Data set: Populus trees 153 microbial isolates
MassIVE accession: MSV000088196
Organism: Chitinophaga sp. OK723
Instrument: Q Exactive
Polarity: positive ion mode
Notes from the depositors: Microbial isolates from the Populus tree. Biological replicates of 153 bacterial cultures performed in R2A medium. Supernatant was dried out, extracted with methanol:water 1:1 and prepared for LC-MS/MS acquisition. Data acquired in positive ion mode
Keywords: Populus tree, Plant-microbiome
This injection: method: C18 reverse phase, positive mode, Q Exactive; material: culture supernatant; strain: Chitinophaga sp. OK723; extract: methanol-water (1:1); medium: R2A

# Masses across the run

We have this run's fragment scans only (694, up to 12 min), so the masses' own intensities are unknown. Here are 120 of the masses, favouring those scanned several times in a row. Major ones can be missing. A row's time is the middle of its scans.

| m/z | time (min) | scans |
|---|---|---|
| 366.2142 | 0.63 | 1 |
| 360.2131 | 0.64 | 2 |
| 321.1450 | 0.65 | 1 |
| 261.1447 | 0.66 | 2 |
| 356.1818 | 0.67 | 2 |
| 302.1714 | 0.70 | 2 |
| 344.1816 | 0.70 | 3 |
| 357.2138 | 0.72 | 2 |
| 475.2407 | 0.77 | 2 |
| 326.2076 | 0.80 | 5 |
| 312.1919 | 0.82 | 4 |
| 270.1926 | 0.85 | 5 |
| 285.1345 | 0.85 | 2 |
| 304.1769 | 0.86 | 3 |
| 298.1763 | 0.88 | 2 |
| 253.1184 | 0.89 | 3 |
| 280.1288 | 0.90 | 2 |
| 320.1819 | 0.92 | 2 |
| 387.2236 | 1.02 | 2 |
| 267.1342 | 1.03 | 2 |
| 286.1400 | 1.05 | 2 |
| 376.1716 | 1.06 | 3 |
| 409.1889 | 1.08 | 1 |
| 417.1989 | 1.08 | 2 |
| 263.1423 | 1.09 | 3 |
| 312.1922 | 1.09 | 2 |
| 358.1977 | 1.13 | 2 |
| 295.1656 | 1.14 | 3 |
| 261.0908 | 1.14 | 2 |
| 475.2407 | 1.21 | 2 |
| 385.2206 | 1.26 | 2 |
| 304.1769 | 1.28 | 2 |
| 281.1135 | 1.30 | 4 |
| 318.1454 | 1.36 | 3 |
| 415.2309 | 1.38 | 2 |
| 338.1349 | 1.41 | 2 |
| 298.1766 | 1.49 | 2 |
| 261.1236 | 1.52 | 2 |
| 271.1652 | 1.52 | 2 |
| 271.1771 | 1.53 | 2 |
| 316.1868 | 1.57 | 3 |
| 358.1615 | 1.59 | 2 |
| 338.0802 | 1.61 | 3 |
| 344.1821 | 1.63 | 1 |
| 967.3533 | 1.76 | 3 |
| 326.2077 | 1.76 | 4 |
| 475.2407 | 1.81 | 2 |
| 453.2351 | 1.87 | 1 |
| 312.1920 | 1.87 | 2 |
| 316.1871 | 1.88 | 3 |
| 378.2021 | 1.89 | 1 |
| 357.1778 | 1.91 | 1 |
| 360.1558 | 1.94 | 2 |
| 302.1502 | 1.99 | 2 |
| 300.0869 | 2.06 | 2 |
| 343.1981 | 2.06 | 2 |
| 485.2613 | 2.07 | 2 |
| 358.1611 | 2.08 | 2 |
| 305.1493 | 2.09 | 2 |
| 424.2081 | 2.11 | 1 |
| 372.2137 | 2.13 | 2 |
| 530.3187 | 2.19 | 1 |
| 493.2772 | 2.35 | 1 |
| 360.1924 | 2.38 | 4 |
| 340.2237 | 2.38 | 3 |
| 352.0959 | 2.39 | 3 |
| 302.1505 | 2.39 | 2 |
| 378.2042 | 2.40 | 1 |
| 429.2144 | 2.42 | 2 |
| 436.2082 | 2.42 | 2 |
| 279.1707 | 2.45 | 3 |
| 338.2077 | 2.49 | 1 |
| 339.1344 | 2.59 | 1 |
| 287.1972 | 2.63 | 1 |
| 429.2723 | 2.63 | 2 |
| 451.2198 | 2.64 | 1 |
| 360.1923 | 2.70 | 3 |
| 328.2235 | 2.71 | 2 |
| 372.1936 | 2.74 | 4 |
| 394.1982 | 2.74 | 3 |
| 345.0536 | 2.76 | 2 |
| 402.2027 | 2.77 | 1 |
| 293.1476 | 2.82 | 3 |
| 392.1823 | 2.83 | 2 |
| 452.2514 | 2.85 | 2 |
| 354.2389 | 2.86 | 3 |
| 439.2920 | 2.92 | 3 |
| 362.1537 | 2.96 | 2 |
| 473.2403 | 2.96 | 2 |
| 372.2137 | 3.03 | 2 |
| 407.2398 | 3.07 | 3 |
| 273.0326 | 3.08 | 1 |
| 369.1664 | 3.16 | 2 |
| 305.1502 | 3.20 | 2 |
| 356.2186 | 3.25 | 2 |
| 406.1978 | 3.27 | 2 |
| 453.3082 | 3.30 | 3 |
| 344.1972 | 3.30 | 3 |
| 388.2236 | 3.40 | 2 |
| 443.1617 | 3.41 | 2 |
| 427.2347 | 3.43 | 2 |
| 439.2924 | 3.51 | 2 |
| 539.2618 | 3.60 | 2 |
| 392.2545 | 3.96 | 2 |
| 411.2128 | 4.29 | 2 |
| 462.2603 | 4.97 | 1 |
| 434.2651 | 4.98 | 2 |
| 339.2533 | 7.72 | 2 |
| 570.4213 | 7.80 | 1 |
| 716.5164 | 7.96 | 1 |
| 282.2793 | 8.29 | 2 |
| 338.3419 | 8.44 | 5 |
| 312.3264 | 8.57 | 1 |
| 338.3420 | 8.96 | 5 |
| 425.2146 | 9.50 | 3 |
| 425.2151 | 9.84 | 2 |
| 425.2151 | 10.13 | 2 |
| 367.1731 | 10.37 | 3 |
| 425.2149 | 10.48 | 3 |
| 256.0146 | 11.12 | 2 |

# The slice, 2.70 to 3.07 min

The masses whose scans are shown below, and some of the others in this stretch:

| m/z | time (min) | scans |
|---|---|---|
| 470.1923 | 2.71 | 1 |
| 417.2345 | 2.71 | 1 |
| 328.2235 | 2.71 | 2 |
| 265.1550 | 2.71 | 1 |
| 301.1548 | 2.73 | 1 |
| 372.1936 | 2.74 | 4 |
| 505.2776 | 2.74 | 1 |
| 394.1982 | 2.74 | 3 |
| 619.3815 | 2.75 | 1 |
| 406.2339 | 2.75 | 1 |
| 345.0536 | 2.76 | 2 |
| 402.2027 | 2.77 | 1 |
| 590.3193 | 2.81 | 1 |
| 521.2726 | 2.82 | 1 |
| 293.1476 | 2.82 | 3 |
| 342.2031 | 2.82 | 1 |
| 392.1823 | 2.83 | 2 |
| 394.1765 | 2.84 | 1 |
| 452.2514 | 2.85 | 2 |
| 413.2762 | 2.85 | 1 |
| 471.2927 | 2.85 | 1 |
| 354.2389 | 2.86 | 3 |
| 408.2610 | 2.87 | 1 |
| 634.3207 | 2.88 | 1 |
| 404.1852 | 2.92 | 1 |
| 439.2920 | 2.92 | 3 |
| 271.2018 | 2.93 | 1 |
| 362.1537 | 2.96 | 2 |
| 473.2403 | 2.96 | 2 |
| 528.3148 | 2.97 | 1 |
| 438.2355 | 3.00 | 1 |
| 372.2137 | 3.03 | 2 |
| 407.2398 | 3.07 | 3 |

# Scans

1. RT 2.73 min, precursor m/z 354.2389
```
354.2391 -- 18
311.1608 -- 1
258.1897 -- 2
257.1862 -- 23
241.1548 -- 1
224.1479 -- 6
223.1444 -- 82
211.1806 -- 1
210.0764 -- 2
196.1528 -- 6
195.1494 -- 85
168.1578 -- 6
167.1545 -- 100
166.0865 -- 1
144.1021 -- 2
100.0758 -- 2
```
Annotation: Ion C18H32N3O4+, likely [M+H]+ of C18H31N3O4; structure open. (p = 0.92). Class: Carboxylic acids and derivatives.
Assigned peaks: 354.2391 C18H32N3O4+ precursor; 257.1862 C13H25N2O3+; 223.1444 C12H19N2O2+; 195.1494 C11H19N2O+; 167.1545 C10H19N2+

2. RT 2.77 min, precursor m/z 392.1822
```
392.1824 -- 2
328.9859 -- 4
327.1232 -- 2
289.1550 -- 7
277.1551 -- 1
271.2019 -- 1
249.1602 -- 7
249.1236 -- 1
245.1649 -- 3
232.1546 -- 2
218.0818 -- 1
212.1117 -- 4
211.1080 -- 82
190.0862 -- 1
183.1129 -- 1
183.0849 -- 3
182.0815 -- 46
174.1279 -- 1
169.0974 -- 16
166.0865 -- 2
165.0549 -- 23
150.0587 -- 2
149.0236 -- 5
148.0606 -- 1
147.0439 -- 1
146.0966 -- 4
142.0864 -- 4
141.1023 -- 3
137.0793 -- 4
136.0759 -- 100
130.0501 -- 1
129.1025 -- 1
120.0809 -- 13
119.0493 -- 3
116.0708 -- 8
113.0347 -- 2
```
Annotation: Ion C19H26N3O6+, likely [M+H]+ of C19H25N3O6; structure open. (p = 0.79).
Assigned peaks: 392.1824 C19H26N3O6+ precursor; 289.1550 C16H21N2O3+; 249.1602 C14H21N2O2+; 211.1080 C10H15N2O3+; 182.0815 C9H12NO3+; 169.0974 C8H13N2O2+; 165.0549 C9H9O3+; 149.0236 C8H5O3+; 146.0966 C10H12N+; 136.0759 C8H10NO+; 120.0809 C8H10N+; 116.0708 C5H10NO2+

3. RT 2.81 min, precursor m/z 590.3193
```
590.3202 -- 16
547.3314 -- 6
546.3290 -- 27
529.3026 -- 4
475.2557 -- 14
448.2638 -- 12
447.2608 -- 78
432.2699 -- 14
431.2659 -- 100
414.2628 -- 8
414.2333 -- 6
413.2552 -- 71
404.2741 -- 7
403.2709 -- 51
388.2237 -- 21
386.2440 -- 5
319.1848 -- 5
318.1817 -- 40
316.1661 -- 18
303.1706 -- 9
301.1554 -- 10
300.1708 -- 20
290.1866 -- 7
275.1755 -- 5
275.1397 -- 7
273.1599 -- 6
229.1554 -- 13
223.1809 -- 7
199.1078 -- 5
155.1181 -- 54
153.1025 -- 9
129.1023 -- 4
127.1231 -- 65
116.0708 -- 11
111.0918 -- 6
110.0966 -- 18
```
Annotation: Ion C29H44N5O8+, likely [M+H]+ of C29H43N5O8; structure open. (p = 0.79). Class: Carboxylic acids and derivatives.
Assigned peaks: 590.3202 C29H44N5O8+ precursor; 546.3290 C28H44N5O6+; 529.3026 C28H41N4O6+; 475.2557 C24H35N4O6+; 447.2608 C23H35N4O5+; 388.2237 C21H30N3O4+; 386.2440 C22H32N3O3+; 318.1817 C17H24N3O3+; 316.1661 C17H22N3O3+; 303.1706 C17H23N2O3+; 301.1554 C17H21N2O3+; 300.1708 C17H22N3O2+; 290.1866 C16H24N3O2+; 275.1755 C16H23N2O2+; 275.1397 C15H19N2O3+; 273.1599 C16H21N2O2+; 229.1554 C11H21N2O3+; 223.1809 C13H23N2O+; 199.1078 C9H15N2O3+; 155.1181 C8H15N2O+; 153.1025 C8H13N2O+; 129.1023 C6H13N2O+; 127.1231 C7H15N2+; 116.0708 C5H10NO2+; 111.0918 C6H11N2+; 110.0966 C7H12N+

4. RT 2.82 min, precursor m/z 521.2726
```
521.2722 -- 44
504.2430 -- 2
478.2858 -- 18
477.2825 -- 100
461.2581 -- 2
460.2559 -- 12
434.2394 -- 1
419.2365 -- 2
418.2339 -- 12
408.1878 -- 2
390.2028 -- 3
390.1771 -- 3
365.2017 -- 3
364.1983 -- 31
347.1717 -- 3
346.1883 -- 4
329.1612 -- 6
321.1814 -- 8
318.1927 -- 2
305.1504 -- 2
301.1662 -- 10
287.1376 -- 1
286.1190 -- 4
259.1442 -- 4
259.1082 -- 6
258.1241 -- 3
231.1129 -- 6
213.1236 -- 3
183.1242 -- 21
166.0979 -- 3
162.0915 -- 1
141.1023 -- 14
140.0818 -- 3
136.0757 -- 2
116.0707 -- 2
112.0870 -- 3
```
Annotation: Best ion formula, uncertain: C24H37N6O7+. (p = 0.60).
Assigned peaks: 521.2722 C24H37N6O7+ precursor; 477.2825 C23H37N6O5+; 460.2559 C23H34N5O5+; 418.2339 C22H32N3O5+; 364.1983 C17H26N5O4+; 329.1612 C17H21N4O3+; 321.1814 C17H25N2O4+; 301.1662 C16H21N4O2+; 286.1190 C15H16N3O3+; 259.1442 C15H19N2O2+; 259.1082 C14H15N2O3+; 231.1129 C13H15N2O2+; 183.1242 C8H15N4O+; 141.1023 C7H13N2O+

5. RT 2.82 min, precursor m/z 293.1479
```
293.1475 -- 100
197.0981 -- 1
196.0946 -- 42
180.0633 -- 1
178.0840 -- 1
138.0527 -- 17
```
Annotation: Ion C13H22N2NaO4+, likely [M+Na]+ of C13H22N2O4; structure open. (p = 0.99). Class: Carboxylic acids and derivatives.
Assigned peaks: 293.1475 C13H22N2NaO4+ precursor; 196.0946 C8H15NNaO3+; 138.0527 C5H9NNaO2+
Candidates for C13H22N2O4 [M+Na]+, with the chance of each: 6% CCC(C)C(NC(C)=O)C(=O)N1CCCC1C(=O)O (in silico); 4% CC(=O)NC(CC(C)C)C(=O)N1CCCC1C(=O)O; 90% other

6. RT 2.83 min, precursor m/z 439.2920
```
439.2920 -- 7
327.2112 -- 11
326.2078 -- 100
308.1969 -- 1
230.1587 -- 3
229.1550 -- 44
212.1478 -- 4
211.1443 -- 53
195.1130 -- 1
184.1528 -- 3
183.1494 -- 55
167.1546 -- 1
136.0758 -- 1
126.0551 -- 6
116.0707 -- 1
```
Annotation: Ion C22H39N4O5+, likely [M+H]+ of C22H38N4O5; structure open. (p = 1.00).
Assigned peaks: 439.2920 C22H39N4O5+ precursor; 326.2078 C16H28N3O4+; 229.1550 C11H21N2O3+; 211.1443 C11H19N2O2+; 183.1494 C10H19N2O+; 126.0551 C6H8NO2+
Candidates for C22H38N4O5 [M+H]+, with the chance of each: 9% CC(C)CC(N)C(=O)N1CCCC1C(=O)N1CCCC1C(=O)NC(CC(C)C)C(=O)O; 7% CCC(C)C(N)C(=O)N1CCCC1C(=O)N1CCCC1C(=O)NC(CC(C)C)C(=O)O (in silico); 4% CCC(C)C(NC(=O)C1CCCN1C(=O)C1CCCN1C(=O)C(N)CC(C)C)C(=O)O (in silico); 4% CCC(C)C(N)C(=O)N1CCCC1C(=O)N1CCCC1C(=O)NC(C(=O)O)C(C)CC (in silico); 76% other

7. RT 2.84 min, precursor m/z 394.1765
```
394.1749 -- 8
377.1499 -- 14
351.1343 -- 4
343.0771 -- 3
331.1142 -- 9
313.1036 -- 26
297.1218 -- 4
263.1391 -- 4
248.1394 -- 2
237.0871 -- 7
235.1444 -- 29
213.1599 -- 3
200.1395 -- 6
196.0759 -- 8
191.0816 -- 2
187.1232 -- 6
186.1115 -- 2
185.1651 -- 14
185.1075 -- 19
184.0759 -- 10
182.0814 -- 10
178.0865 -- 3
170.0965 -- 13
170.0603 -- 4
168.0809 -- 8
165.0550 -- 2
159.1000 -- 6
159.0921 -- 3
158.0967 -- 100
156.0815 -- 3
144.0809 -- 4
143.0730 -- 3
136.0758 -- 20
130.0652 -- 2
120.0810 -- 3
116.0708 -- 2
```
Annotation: Ion C22H24N3O4+, likely [M+H]+ of C22H23N3O4; structure open. (p = 0.98).
Assigned peaks: 394.1749 C22H24N3O4+ precursor; 377.1499 C22H21N2O4+; 351.1343 C20H19N2O4+; 263.1391 C14H19N2O3+; 237.0871 C11H13N2O4+; 235.1444 C13H19N2O2+; 196.0759 C13H10NO+; 187.1232 C12H15N2+; 185.1075 C12H13N2+; 184.0759 C12H10NO+; 182.0814 C9H12NO3+; 170.0965 C12H12N+; 168.0809 C12H10N+; 158.0967 C11H12N+; 136.0758 C8H10NO+
Candidates for C22H23N3O4 [M+H]+, with the chance of each: 16% CC1NC(C(=O)NC(Cc2ccc(O)cc2)C(=O)O)Cc2c1[nH]c1ccccc21 (in silico); 84% other

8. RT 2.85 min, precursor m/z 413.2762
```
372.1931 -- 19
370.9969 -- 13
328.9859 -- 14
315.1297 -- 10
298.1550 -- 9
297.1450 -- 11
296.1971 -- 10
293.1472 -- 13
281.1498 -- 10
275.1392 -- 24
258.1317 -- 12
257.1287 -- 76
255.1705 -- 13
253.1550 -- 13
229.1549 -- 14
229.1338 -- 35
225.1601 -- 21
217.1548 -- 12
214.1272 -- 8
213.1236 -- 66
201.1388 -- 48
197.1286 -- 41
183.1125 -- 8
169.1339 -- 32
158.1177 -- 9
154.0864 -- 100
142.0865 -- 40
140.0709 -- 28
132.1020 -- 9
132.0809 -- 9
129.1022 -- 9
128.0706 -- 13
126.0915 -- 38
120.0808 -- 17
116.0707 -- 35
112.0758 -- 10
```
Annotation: Ion C20H37N4O5+, likely [M+H]+ of C20H36N4O5; structure open. A better scan would help confirm this. (p = 0.90).
Assigned peaks: 297.1450 C14H21N2O5+; 296.1971 C15H26N3O3+; 281.1498 C14H21N2O4+; 255.1705 C13H23N2O3+; 253.1550 C13H21N2O3+; 229.1549 C11H21N2O3+; 225.1601 C12H21N2O2+; 217.1548 C10H21N2O3+; 213.1236 C10H17N2O3+; 201.1388 C13H17N2+; 197.1286 C10H17N2O2+; 183.1125 C9H15N2O2+; 169.1339 C9H17N2O+; 158.1177 C8H16NO2+; 154.0864 C8H12NO2+; 142.0865 C7H12NO2+; 140.0709 C7H10NO2+; 132.1020 C6H14NO2+; 132.0809 C9H10N+; 129.1022 C6H13N2O+; 128.0706 C6H10NO2+; 126.0915 C7H12NO+; 120.0808 C8H10N+; 116.0707 C5H10NO2+; 112.0758 C6H10NO+

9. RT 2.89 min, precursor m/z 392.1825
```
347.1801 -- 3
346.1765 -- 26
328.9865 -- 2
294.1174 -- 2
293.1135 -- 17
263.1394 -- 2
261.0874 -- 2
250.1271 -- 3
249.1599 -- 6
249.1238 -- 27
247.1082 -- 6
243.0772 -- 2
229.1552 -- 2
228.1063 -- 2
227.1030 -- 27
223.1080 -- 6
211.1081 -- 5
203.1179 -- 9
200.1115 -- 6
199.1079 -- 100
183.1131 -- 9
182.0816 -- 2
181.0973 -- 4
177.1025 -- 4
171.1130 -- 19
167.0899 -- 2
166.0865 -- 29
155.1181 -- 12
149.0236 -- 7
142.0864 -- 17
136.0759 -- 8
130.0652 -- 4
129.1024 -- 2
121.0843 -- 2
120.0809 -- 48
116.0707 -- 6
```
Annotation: Ion C19H26N3O6+, likely [M+H]+ of C19H25N3O6; structure open. (p = 1.00).
Assigned peaks: 346.1765 C18H24N3O4+; 293.1135 C14H17N2O5+; 249.1599 C14H21N2O2+; 249.1238 C13H17N2O3+; 247.1082 C13H15N2O3+; 227.1030 C10H15N2O4+; 223.1080 C11H15N2O3+; 211.1081 C10H15N2O3+; 203.1179 C12H15N2O+; 199.1079 C9H15N2O3+; 183.1131 C9H15N2O2+; 177.1025 C10H13N2O+; 171.1130 C8H15N2O2+; 166.0865 C9H12NO2+; 155.1181 C8H15N2O+; 149.0236 C8H5O3+; 142.0864 C7H12NO2+; 136.0759 C8H10NO+; 120.0809 C8H10N+; 116.0707 C5H10NO2+

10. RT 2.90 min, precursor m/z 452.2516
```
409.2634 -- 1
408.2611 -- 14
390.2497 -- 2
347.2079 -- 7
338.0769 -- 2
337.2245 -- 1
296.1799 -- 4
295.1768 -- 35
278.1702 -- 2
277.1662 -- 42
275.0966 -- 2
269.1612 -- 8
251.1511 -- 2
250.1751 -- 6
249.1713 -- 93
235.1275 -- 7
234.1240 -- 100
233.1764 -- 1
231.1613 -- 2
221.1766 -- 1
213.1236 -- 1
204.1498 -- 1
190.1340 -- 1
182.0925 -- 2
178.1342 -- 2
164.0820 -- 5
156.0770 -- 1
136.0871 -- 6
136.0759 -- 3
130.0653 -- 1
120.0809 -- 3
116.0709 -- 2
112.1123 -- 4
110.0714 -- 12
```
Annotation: Best ion formula, uncertain: C21H34N5O6+. (p = 0.60).
Assigned peaks: 408.2611 C20H34N5O4+; 347.2079 C18H27N4O3+; 295.1768 C14H23N4O3+; 277.1662 C14H21N4O2+; 269.1612 C12H21N4O3+; 249.1713 C13H21N4O+; 234.1240 C12H16N3O2+; 164.0820 C8H10N3O+; 136.0871 C7H10N3+; 110.0714 C5H8N3+

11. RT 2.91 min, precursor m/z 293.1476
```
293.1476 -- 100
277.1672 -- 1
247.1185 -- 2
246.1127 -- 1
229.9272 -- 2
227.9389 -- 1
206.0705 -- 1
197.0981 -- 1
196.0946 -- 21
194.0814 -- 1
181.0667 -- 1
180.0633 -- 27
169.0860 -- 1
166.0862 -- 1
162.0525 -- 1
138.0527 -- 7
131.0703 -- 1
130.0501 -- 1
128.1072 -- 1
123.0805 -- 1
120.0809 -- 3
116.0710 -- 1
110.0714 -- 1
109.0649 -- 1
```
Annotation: Ion C13H22N2NaO4+, likely [M+Na]+ of C13H22N2O4; structure open. (p = 0.90). Class: Carboxylic acids and derivatives.
Assigned peaks: 293.1476 C13H22N2NaO4+ precursor; 196.0946 C8H15NNaO3+; 180.0633 C7H11NNaO3+; 138.0527 C5H9NNaO2+; 123.0805 C8H11O+; 120.0809 C8H10N+
Candidates for C13H22N2O4 [M+Na]+, with the chance of each: 6% CCC(C)C(NC(C)=O)C(=O)N1CCCC1C(=O)O (in silico); 4% CC(=O)NC(CC(C)C)C(=O)N1CCCC1C(=O)O; 90% other

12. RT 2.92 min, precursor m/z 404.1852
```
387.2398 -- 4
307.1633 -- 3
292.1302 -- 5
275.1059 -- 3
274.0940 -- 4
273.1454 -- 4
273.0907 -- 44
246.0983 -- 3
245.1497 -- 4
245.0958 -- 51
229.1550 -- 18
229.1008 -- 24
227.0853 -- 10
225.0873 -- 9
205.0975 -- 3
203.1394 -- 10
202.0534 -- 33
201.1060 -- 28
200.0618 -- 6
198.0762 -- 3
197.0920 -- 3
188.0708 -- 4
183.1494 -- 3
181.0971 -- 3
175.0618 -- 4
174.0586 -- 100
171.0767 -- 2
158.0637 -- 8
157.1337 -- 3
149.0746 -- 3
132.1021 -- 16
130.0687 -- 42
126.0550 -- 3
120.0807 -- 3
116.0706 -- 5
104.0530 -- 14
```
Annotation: Ion C17H30N3O6S+, likely [M+H]+ of C17H29N3O6S; structure open. (p = 0.97). Class: Carboxylic acids and derivatives.
Assigned peaks: 292.1302 C14H18N3O4+; 273.1454 C12H21N2O5+; 273.0907 C11H17N2O4S+; 245.1497 C11H21N2O4+; 245.0958 C10H17N2O3S+; 229.1550 C11H21N2O3+; 229.1008 C10H17N2O2S+; 227.0853 C10H15N2O2S+; 225.0873 C10H13N2O4+; 203.1394 C9H19N2O3+; 202.0534 C8H12NO3S+; 201.1060 C9H17N2OS+; 188.0708 C11H10NO2+; 174.0586 C7H12NO2S+; 158.0637 C7H12NOS+; 132.1021 C6H14NO2+; 130.0687 C6H12NS+; 116.0706 C5H10NO2+; 104.0530 C4H10NS+

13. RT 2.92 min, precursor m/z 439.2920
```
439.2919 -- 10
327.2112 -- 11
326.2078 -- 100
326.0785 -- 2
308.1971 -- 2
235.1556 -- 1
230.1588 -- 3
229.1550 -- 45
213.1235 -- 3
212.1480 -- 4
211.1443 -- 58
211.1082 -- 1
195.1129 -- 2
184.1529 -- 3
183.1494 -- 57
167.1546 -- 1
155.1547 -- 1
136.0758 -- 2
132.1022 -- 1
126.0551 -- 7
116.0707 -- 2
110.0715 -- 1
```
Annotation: Ion C22H39N4O5+, likely [M+H]+ of C22H38N4O5; structure open. (p = 1.00). Class: Polypeptides.
Assigned peaks: 439.2919 C22H39N4O5+ precursor; 326.2078 C16H28N3O4+; 229.1550 C11H21N2O3+; 211.1443 C11H19N2O2+; 183.1494 C10H19N2O+; 126.0551 C6H8NO2+
Candidates for C22H38N4O5 [M+H]+, with the chance of each: 9% CC(C)CC(N)C(=O)N1CCCC1C(=O)N1CCCC1C(=O)NC(CC(C)C)C(=O)O; 7% CCC(C)C(N)C(=O)N1CCCC1C(=O)N1CCCC1C(=O)NC(CC(C)C)C(=O)O (in silico); 4% CCC(C)C(NC(=O)C1CCCN1C(=O)C1CCCN1C(=O)C(N)CC(C)C)C(=O)O (in silico); 4% CCC(C)C(N)C(=O)N1CCCC1C(=O)N1CCCC1C(=O)NC(C(=O)O)C(C)CC (in silico); 76% other

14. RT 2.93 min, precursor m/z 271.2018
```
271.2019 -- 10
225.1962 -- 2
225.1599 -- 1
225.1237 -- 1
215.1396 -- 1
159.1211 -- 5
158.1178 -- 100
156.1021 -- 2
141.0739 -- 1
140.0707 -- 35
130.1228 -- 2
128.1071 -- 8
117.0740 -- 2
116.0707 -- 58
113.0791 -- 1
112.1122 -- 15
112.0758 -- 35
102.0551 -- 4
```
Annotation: Ion C14H27N2O3+, likely [M+H]+ of C14H26N2O3; structure open. (p = 0.97). Class: Carboxylic acids and derivatives.
Assigned peaks: 271.2019 C14H27N2O3+ precursor; 158.1178 C8H16NO2+; 140.0707 C7H10NO2+; 128.1071 C7H14NO+; 116.0707 C5H10NO2+; 112.1122 C7H14N+; 112.0758 C6H10NO+
Candidates for C14H26N2O3 [M+H]+, with the chance of each: 43% CC(C)CC(NC(C)C(=O)NC1CCCC1)C(=O)O; 7% CC(C)CC(NC(C)C(=O)N1CCCCC1)C(=O)O; 50% other

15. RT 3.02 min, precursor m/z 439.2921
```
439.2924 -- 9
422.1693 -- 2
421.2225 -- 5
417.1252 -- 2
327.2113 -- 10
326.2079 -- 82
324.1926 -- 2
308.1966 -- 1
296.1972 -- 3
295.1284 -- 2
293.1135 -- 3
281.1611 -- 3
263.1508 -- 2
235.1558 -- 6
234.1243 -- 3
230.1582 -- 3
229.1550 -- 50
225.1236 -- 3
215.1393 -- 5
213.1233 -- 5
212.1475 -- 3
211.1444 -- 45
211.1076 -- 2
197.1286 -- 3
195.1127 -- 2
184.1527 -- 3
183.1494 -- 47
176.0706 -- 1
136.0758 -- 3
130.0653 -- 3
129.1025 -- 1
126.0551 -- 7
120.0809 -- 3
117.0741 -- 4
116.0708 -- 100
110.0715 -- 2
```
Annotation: Ion C22H39N4O5+, likely [M+H]+ of C22H38N4O5; structure open. (p = 0.94).
Assigned peaks: 439.2924 C22H39N4O5+ precursor; 326.2079 C16H28N3O4+; 235.1558 C12H19N4O+; 229.1550 C11H21N2O3+; 215.1393 C10H19N2O3+; 213.1233 C10H17N2O3+; 211.1444 C11H19N2O2+; 183.1494 C10H19N2O+; 126.0551 C6H8NO2+; 116.0708 C5H10NO2+
Candidates for C22H38N4O5 [M+H]+, with the chance of each: 9% CC(C)CC(N)C(=O)N1CCCC1C(=O)N1CCCC1C(=O)NC(CC(C)C)C(=O)O; 7% CCC(C)C(N)C(=O)N1CCCC1C(=O)N1CCCC1C(=O)NC(CC(C)C)C(=O)O (in silico); 4% CCC(C)C(NC(=O)C1CCCN1C(=O)C1CCCN1C(=O)C(N)CC(C)C)C(=O)O (in silico); 4% CCC(C)C(N)C(=O)N1CCCC1C(=O)N1CCCC1C(=O)NC(C(=O)O)C(C)CC (in silico); 76% other

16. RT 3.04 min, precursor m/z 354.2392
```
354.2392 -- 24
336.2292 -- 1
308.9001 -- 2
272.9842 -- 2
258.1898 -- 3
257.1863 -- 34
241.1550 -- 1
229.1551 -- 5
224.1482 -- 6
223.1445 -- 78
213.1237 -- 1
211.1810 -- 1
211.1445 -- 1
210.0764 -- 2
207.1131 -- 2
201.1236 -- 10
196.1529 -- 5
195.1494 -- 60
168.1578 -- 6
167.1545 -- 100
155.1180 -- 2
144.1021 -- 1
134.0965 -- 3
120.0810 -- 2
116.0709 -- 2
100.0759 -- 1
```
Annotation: Ion C18H32N3O4+, likely [M+H]+ of C18H31N3O4; structure open. (p = 0.92). Class: Carboxylic acids and derivatives.
Assigned peaks: 354.2392 C18H32N3O4+ precursor; 257.1863 C13H25N2O3+; 229.1551 C11H21N2O3+; 223.1445 C12H19N2O2+; 201.1236 C9H17N2O3+; 195.1494 C11H19N2O+; 167.1545 C10H19N2+

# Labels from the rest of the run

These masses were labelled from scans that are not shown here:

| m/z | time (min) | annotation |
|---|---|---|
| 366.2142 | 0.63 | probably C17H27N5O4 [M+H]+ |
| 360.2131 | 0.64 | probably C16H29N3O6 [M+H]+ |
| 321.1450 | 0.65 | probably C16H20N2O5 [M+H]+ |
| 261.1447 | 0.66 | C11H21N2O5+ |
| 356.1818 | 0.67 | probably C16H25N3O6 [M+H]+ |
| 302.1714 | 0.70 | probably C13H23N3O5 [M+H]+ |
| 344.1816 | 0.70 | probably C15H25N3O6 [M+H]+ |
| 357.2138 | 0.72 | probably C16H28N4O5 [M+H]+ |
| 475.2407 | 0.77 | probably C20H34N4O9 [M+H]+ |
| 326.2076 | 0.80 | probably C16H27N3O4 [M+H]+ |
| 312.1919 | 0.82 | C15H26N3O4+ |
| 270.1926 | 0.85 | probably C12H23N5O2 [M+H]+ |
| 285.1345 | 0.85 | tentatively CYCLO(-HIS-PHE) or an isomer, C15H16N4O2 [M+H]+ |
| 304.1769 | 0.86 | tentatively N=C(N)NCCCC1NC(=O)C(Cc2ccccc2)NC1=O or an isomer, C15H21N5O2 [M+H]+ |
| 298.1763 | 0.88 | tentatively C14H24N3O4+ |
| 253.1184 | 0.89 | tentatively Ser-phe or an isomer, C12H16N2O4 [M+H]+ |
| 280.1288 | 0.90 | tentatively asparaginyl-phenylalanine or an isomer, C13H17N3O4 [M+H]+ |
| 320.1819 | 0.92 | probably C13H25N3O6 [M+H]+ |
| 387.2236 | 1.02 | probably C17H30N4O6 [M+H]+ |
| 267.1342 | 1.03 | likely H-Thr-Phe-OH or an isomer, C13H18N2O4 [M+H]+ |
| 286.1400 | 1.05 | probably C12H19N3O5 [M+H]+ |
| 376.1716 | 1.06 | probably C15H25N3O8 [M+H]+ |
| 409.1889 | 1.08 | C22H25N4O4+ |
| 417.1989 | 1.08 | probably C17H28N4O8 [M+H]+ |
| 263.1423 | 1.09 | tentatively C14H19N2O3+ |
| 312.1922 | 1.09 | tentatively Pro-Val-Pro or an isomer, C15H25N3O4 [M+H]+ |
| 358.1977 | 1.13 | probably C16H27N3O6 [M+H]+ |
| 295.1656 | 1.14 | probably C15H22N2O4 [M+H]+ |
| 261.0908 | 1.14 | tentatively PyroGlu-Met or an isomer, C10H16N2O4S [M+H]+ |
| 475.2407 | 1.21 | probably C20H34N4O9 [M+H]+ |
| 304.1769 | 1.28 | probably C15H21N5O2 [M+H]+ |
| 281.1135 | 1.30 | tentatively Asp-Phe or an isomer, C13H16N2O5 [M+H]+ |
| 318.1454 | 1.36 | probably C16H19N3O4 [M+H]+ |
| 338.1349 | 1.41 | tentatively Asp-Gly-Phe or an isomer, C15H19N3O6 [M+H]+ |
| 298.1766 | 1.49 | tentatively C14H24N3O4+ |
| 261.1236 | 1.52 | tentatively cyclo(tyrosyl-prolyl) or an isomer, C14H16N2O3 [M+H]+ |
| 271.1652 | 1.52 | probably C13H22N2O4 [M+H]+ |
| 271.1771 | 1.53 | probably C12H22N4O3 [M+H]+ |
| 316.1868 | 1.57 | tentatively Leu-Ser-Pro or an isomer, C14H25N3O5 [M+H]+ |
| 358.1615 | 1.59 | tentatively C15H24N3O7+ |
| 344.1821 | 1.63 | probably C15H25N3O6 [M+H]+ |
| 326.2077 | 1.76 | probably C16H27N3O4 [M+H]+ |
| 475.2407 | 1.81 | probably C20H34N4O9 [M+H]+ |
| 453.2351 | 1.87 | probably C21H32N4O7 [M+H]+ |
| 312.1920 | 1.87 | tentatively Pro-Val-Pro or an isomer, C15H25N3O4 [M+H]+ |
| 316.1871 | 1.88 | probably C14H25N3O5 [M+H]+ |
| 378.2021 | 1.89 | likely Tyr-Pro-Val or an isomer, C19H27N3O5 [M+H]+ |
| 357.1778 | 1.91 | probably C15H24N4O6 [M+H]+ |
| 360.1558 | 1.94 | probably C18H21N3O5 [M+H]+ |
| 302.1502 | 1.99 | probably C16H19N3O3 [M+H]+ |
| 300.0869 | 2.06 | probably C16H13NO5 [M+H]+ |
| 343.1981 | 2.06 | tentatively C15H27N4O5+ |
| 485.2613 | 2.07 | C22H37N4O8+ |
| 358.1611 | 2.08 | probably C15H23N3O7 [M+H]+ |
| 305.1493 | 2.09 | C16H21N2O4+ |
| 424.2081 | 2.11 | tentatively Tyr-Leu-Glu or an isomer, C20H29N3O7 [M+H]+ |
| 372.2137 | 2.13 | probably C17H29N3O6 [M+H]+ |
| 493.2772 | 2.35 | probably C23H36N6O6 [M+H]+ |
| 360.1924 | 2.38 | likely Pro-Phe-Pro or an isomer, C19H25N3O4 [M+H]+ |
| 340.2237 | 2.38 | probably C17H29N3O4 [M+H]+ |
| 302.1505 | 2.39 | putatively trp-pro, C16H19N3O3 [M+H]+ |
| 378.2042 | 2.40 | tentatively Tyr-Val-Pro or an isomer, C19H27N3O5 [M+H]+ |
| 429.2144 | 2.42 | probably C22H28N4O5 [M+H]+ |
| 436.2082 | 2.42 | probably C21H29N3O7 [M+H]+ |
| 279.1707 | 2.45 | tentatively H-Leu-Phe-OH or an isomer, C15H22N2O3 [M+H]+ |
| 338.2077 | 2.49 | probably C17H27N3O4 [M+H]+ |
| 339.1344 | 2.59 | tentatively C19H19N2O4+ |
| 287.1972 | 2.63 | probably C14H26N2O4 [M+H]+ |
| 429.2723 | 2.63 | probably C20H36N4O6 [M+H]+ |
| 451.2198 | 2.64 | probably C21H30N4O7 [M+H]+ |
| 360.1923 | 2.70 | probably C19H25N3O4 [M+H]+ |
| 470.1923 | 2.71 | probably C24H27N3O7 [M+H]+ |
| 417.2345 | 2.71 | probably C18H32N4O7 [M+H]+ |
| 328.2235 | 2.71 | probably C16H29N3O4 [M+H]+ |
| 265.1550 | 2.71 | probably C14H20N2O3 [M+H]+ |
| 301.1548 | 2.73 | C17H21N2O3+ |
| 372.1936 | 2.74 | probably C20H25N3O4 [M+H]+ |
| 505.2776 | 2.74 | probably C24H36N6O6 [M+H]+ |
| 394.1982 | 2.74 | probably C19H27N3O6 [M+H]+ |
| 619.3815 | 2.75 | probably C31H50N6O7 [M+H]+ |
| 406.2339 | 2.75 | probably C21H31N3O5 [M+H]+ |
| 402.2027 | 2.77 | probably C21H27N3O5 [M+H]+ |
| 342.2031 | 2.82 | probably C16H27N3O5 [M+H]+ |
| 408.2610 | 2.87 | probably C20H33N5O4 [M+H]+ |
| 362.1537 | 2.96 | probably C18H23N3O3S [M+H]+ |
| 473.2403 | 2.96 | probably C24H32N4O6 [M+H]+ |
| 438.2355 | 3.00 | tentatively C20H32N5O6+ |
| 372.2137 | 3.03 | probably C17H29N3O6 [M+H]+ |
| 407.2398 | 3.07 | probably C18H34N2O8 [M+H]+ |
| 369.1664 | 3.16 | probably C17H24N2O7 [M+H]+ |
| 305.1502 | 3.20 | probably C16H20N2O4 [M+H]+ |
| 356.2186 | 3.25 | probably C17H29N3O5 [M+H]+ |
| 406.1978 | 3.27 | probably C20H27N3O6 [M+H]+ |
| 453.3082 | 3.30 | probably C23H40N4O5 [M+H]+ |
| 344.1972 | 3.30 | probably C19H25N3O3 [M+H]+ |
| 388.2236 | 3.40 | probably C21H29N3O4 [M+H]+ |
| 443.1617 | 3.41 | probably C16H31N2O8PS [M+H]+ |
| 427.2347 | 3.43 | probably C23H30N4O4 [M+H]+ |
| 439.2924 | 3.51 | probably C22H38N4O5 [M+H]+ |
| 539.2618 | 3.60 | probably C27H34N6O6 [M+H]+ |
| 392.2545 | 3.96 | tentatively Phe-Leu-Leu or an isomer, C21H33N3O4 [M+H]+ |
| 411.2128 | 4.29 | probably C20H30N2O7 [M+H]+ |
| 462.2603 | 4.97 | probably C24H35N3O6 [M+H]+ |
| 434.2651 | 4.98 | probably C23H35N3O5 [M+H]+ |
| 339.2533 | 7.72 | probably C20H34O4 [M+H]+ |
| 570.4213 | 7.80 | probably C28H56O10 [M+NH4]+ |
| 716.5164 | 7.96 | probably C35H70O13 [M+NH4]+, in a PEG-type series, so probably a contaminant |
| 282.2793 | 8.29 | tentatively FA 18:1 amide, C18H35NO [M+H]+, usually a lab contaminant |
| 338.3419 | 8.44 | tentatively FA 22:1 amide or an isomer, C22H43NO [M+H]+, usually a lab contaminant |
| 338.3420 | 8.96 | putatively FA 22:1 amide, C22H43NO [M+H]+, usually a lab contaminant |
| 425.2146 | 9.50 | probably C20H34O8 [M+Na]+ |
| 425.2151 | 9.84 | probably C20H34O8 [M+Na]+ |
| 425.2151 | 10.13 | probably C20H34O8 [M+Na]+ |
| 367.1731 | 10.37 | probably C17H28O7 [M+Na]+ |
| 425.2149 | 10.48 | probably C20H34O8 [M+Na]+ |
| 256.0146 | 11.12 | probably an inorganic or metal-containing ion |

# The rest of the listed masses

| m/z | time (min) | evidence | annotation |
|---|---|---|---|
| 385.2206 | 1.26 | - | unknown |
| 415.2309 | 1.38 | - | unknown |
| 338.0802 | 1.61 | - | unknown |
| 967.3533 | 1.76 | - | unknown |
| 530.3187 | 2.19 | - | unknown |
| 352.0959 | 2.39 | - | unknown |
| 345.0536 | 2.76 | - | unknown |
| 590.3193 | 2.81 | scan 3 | probably C29H43N5O8 [M+H]+ |
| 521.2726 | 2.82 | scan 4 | tentatively C24H37N6O7+ |
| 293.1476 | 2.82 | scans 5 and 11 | probably C13H22N2O4 [M+Na]+ |
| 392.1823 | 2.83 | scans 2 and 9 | probably C19H25N3O6 [M+H]+ |
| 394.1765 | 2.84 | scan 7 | probably C22H23N3O4 [M+H]+ |
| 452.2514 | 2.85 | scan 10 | tentatively C21H34N5O6+ |
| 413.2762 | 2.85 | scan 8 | probably C20H36N4O5 [M+H]+ |
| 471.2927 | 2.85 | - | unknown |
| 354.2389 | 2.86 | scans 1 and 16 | probably C18H31N3O4 [M+H]+ |
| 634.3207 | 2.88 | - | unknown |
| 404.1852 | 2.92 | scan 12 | probably C17H29N3O6S [M+H]+ |
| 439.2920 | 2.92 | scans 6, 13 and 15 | probably C22H38N4O5 [M+H]+ |
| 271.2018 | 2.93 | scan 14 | probably C14H26N2O3 [M+H]+ |
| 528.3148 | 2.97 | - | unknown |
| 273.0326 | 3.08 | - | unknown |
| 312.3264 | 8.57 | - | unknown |